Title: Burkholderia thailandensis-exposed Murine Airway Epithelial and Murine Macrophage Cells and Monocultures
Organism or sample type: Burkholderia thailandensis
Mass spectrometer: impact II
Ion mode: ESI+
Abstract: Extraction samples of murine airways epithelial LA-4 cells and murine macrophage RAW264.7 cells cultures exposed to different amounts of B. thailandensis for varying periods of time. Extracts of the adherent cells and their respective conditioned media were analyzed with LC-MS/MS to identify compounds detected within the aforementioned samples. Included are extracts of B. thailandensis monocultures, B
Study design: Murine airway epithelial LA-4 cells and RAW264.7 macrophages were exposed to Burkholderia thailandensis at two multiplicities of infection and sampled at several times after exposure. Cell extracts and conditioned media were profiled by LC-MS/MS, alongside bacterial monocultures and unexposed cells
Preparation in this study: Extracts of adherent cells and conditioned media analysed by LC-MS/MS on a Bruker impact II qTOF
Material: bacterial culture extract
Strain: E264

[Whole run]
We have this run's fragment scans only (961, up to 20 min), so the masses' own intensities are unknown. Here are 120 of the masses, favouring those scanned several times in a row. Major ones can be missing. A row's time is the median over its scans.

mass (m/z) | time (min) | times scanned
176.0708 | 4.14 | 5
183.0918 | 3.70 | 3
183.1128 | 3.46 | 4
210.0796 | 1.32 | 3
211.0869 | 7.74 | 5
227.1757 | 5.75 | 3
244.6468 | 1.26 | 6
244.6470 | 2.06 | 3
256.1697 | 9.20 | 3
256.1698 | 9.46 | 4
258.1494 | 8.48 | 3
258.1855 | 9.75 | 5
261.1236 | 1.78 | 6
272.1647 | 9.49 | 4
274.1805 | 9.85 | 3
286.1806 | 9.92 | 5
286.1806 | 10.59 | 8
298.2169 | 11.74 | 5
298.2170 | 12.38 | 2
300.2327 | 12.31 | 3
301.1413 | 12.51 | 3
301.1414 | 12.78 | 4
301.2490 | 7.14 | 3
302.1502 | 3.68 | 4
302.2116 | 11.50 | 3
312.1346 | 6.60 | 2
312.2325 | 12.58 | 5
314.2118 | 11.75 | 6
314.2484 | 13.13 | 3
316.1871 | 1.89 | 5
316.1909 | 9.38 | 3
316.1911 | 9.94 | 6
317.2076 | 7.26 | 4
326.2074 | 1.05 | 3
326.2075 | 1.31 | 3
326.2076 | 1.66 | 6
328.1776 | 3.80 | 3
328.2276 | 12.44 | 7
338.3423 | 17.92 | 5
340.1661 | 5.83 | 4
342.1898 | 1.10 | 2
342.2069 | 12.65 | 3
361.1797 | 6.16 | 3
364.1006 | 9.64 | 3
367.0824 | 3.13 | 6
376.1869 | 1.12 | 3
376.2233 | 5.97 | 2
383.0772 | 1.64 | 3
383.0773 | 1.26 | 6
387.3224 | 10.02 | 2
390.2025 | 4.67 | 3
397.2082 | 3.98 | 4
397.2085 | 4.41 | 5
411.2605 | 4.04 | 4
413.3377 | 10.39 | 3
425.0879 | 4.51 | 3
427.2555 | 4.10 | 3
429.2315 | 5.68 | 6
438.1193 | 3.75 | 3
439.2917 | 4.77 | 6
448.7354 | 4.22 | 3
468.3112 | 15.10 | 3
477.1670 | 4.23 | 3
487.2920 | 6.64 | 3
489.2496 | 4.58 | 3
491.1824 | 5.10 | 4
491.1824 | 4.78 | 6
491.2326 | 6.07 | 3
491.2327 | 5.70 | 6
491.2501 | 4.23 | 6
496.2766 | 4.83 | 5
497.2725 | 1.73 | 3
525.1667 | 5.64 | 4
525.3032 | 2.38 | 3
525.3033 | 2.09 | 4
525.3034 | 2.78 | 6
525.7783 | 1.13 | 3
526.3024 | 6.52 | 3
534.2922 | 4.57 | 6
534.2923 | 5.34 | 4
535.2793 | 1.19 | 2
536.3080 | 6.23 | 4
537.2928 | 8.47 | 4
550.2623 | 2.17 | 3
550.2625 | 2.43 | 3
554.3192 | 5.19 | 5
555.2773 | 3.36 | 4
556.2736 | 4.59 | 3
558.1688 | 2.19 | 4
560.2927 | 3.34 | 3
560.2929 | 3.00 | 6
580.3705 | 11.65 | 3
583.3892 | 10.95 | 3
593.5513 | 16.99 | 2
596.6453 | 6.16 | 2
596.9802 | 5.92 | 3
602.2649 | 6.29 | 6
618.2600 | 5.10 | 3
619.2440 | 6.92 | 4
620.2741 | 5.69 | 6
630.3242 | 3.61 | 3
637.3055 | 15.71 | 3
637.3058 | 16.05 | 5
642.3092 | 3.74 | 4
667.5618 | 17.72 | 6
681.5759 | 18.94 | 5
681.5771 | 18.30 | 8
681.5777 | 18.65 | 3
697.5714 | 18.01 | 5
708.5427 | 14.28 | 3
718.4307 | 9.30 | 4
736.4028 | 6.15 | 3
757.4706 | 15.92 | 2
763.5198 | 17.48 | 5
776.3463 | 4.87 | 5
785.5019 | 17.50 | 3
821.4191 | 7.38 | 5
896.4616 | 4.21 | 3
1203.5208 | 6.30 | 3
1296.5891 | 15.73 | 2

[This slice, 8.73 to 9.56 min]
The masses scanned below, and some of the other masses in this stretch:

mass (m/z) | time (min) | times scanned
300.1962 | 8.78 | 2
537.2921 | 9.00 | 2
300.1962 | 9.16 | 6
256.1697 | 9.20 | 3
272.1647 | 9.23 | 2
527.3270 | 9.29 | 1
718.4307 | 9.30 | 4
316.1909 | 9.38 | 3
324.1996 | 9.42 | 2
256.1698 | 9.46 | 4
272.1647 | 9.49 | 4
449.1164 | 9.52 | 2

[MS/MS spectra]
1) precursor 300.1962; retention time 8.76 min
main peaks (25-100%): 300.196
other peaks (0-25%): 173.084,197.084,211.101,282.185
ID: Ion formula C19H26NO2+; adduct and structure open.
Peak assignments:
  173.084 C11H11NO+•
  197.084 C13H11NO+•
  282.185 C19H24NO+
  300.196 C19H26NO2+ (precursor)
Possible structures for C19H25NO2 [M+H]+ (probability):
  nylidrin, CC(CCc1ccccc1)NC(C)C(O)c1ccc(O)cc1 (14%)
  CC12CCC3C(C=CC4C(=N)C(=O)CCC43C)C1CCC2=O (5%)
  CC12CCC(O)C34C5C6CC7CC3C6(CC7=O)CC(C14)N5C2 (3%)
  other (78%)

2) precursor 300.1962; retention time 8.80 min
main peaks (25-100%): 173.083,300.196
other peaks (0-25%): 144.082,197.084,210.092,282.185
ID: Ion formula C19H26NO2+; adduct and structure open.
Peak assignments:
  173.083 C11H11NO+•
  197.084 C13H11NO+•
  282.185 C19H24NO+
  300.196 C19H26NO2+ (precursor)
Possible structures for C19H25NO2 [M+H]+ (probability):
  nylidrin, CC(CCc1ccccc1)NC(C)C(O)c1ccc(O)cc1 (14%)
  CC12CCC3C(C=CC4C(=N)C(=O)CCC43C)C1CCC2=O (5%)
  CC12CCC(O)C34C5C6CC7CC3C6(CC7=O)CC(C14)N5C2 (3%)
  other (78%)

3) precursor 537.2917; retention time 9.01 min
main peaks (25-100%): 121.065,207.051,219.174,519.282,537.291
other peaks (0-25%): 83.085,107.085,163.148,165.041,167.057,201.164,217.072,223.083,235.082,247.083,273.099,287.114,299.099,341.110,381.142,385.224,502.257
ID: C26H41N4O8+; most likely C26H40N4O8 as [M+H]+. No structure assigned.
Peak assignments:
  121.065 C8H9O+
  165.041 C6H5N4O2+
  167.057 C6H7N4O2+
  201.164 C15H21+
  207.051 C8H7N4O3+
  217.072 C10H9N4O2+
  219.174 C15H23O+
  247.083 C11H11N4O3+
  273.099 C13H13N4O3+
  299.099 C11H15N4O6+
  341.110 C15H19NO8+•
  519.282 C26H39N4O7+
  537.291 C26H41N4O8+ (precursor)

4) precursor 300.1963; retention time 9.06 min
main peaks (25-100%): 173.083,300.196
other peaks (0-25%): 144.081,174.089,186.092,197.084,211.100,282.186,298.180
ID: C19H26NO2+; most likely C19H25NO2 as [M+H]+. No structure assigned.
Peak assignments:
  144.081 C10H10N+
  173.083 C11H11NO+•
  186.092 C12H12NO+
  197.084 C13H11NO+•
  282.186 C19H24NO+
  300.196 C19H26NO2+ (precursor)

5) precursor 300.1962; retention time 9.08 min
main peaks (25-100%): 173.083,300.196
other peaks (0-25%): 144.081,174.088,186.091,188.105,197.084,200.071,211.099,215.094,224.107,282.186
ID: C19H26NO2+; most likely C19H25NO2 as [M+H]+. No structure assigned.
Peak assignments:
  144.081 C10H10N+
  173.083 C11H11NO+•
  186.091 C12H12NO+
  197.084 C13H11NO+•
  300.196 C19H26NO2+ (precursor)

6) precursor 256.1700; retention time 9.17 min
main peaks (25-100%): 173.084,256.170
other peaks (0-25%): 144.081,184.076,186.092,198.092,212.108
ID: C17H21NO, [M+H]+: 2-(2-Heptenyl)-3-methyl-4-quinolinol or an isomer (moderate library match). CCCCC=CCc1[nH]c2ccccc2c(=O)c1C.
Peak assignments:
  144.081 C10H10N+
  173.084 C11H11NO+•
  184.076 C12H10NO+
  186.092 C12H12NO+
  198.092 C13H12NO+
  212.108 C14H14NO+
  256.170 C17H22NO+ (precursor)

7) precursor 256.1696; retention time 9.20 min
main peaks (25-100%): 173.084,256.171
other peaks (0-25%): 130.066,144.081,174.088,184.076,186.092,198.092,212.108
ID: Ion formula C17H22NO+; adduct and structure open.
Peak assignments:
  144.081 C10H10N+
  173.084 C11H11NO+•
  184.076 C12H10NO+
  186.092 C12H12NO+
  198.092 C13H12NO+
  256.171 C17H22NO+ (precursor)

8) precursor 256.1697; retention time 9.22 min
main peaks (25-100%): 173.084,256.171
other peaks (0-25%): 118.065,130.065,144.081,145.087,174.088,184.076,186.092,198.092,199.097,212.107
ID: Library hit: 2-(2-Heptenyl)-3-methyl-4-quinolinol; C17H21NO; [M+H]+; CCCCC=CCc1[nH]c2ccccc2c(=O)c1C.
Peak assignments:
  118.065 C8H8N+
  130.065 C9H8N+
  144.081 C10H10N+
  173.084 C11H11NO+•
  184.076 C12H10NO+
  186.092 C12H12NO+
  198.092 C13H12NO+
  212.107 C14H14NO+
  256.171 C17H22NO+ (precursor)

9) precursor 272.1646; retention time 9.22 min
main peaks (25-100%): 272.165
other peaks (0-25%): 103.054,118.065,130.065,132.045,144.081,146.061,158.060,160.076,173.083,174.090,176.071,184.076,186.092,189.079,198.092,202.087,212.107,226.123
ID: Level 3: C17H21NO2 | [M+H]+ | HMHQ-N-oxide:db or isomer | CCCCC=CCc1c(C)c(O)c2ccccc2[n+]1[O-].
Peak assignments:
  103.054 C8H7+
  118.065 C8H8N+
  130.065 C9H8N+
  132.045 C8H6NO+
  144.081 C10H10N+
  146.061 C9H8NO+
  158.060 C10H8NO+
  160.076 C10H10NO+
  173.083 C11H11NO+•
  176.071 C10H10NO2+
  184.076 C12H10NO+
  186.092 C12H12NO+
  189.079 C11H11NO2+•
  198.092 C13H12NO+
  202.087 C12H12NO2+
  212.107 C14H14NO+
  226.123 C15H16NO+
  272.165 C17H22NO2+ (precursor)

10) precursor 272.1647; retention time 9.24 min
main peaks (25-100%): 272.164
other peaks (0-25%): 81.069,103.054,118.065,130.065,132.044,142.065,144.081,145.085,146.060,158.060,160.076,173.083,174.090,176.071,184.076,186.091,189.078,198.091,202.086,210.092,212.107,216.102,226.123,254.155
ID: Putatively HMHQ-N-oxide:db (C17H21NO2, [M+H]+): CCCCC=CCc1c(C)c(O)c2ccccc2[n+]1[O-].
Peak assignments:
  81.069 C6H9+
  103.054 C8H7+
  118.065 C8H8N+
  130.065 C9H8N+
  132.044 C8H6NO+
  142.065 C10H8N+
  144.081 C10H10N+
  146.060 C9H8NO+
  158.060 C10H8NO+
  160.076 C10H10NO+
  173.083 C11H11NO+•
  176.071 C10H10NO2+
  184.076 C12H10NO+
  186.091 C12H12NO+
  189.078 C11H11NO2+•
  198.091 C13H12NO+
  202.086 C12H12NO2+
  210.092 C14H12NO+
  212.107 C14H14NO+
  216.102 C13H14NO2+
  226.123 C15H16NO+
  254.155 C17H20NO+
  272.164 C17H22NO2+ (precursor)

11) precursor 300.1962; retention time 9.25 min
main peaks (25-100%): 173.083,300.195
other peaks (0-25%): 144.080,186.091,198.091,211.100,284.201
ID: C19H26NO2+; most likely C19H25NO2 as [M+H]+. No structure assigned.
Peak assignments:
  144.080 C10H10N+
  173.083 C11H11NO+•
  186.091 C12H12NO+
  198.091 C13H12NO+
  300.195 C19H26NO2+ (precursor)
Possible structures for C19H25NO2 [M+H]+ (probability):
  1-hydroxy-3-methyl-2-[(E)-non-2-enyl]quinolin-4-one, CCCCCCC=CCc1c(C)c(=O)c2ccccc2n1O (44%)
  2-[(E)-1-hydroxynon-2-enyl]-3-methyl-1H-quinolin-4-one, CCCCCCC=CC(O)c1[nH]c2ccccc2c(=O)c1C (5%)
  other (51%)

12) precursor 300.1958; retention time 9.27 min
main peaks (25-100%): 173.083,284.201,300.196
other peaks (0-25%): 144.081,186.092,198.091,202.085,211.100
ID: C19H26NO2+; most likely C19H25NO2 as [M+H]+. No structure assigned.
Peak assignments:
  144.081 C10H10N+
  173.083 C11H11NO+•
  186.092 C12H12NO+
  198.091 C13H12NO+
  300.196 C19H26NO2+ (precursor)
Possible structures for C19H25NO2 [M+H]+ (probability):
  1-hydroxy-3-methyl-2-[(E)-non-2-enyl]quinolin-4-one, CCCCCCC=CCc1c(C)c(=O)c2ccccc2n1O (44%)
  2-[(E)-1-hydroxynon-2-enyl]-3-methyl-1H-quinolin-4-one, CCCCCCC=CC(O)c1[nH]c2ccccc2c(=O)c1C (5%)
  other (51%)

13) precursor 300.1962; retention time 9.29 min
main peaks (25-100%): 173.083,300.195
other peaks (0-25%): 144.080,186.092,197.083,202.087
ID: C19H26NO2+; most likely C19H25NO2 as [M+H]+. No structure assigned.
Peak assignments:
  144.080 C10H10N+
  173.083 C11H11NO+•
  186.092 C12H12NO+
  197.083 C13H11NO+•
  202.087 C12H12NO2+
  300.195 C19H26NO2+ (precursor)

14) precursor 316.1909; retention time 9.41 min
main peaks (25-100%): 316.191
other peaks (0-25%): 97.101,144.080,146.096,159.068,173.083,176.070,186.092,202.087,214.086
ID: C19H26NO3+; most likely C19H25NO3 as [M+H]+. No structure assigned. Class: Quinolines and derivatives.
Peak assignments:
  97.101 C7H13+
  144.080 C10H10N+
  146.096 C10H12N+
  173.083 C11H11NO+•
  176.070 C10H10NO2+
  186.092 C12H12NO+
  202.087 C12H12NO2+
  214.086 C13H12NO2+
  316.191 C19H26NO3+ (precursor)

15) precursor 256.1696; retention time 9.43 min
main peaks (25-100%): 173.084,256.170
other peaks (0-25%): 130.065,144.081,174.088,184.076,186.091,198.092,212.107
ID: Putatively 2-(2-Heptenyl)-3-methyl-4-quinolinol (C17H21NO, [M+H]+): CCCCC=CCc1[nH]c2ccccc2c(=O)c1C.
Peak assignments:
  130.065 C9H8N+
  144.081 C10H10N+
  173.084 C11H11NO+•
  184.076 C12H10NO+
  186.091 C12H12NO+
  198.092 C13H12NO+
  212.107 C14H14NO+
  256.170 C17H22NO+ (precursor)

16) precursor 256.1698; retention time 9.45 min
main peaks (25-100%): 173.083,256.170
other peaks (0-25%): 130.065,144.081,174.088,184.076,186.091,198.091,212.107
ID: Level 2: 2-(2-Heptenyl)-3-methyl-4-quinolinol | C17H21NO | [M+H]+ | CCCCC=CCc1[nH]c2ccccc2c(=O)c1C.
Peak assignments:
  130.065 C9H8N+
  144.081 C10H10N+
  173.083 C11H11NO+•
  184.076 C12H10NO+
  186.091 C12H12NO+
  198.091 C13H12NO+
  212.107 C14H14NO+
  256.170 C17H22NO+ (precursor)

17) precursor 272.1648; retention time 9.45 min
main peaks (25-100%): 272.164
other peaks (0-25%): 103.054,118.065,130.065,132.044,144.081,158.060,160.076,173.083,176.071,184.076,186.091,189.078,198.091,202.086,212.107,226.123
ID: [M+H]+ of C17H21NO2. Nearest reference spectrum HMHQ-N-oxide:db, CCCCC=CCc1c(C)c(O)c2ccccc2[n+]1[O-]; the fit is partial, so an isomer is as likely.
Peak assignments:
  103.054 C8H7+
  118.065 C8H8N+
  130.065 C9H8N+
  132.044 C8H6NO+
  144.081 C10H10N+
  158.060 C10H8NO+
  160.076 C10H10NO+
  173.083 C11H11NO+•
  176.071 C10H10NO2+
  184.076 C12H10NO+
  186.091 C12H12NO+
  198.091 C13H12NO+
  202.086 C12H12NO2+
  212.107 C14H14NO+
  226.123 C15H16NO+
  272.164 C17H22NO2+ (precursor)

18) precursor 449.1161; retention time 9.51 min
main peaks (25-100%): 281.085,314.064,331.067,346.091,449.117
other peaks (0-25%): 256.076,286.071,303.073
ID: Best ion formula, uncertain: C24H21N2O5S+.
Peak assignments:
  256.076 C18H10NO+
  286.071 C15H12NO5+
  314.064 C20H12NOS+
  331.067 C20H13NO2S+•
  346.091 C21H16NO2S+
  449.117 C24H21N2O5S+ (precursor)

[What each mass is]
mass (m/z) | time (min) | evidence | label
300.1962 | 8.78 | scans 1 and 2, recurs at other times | C19H26NO2+ (perhaps background, or a peak's tail)
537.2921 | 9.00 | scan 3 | probably C26H40N4O8 [M+H]+
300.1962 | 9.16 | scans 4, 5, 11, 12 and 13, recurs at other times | probably C19H25NO2 [M+H]+ (perhaps background, or a peak's tail)
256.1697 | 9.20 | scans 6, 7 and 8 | putatively 2-(2-Heptenyl)-3-methyl-4-quinolinol, C17H21NO [M+H]+
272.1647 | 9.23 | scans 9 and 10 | putatively HMHQ-N-oxide:db, C17H21NO2 [M+H]+
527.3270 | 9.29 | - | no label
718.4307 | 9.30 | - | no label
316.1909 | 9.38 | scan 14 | probably C19H25NO3 [M+H]+
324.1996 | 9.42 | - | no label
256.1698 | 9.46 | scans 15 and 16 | putatively 2-(2-Heptenyl)-3-methyl-4-quinolinol, C17H21NO [M+H]+
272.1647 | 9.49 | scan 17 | tentatively HMHQ-N-oxide:db or an isomer, C17H21NO2 [M+H]+
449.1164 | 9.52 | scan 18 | tentatively C24H21N2O5S+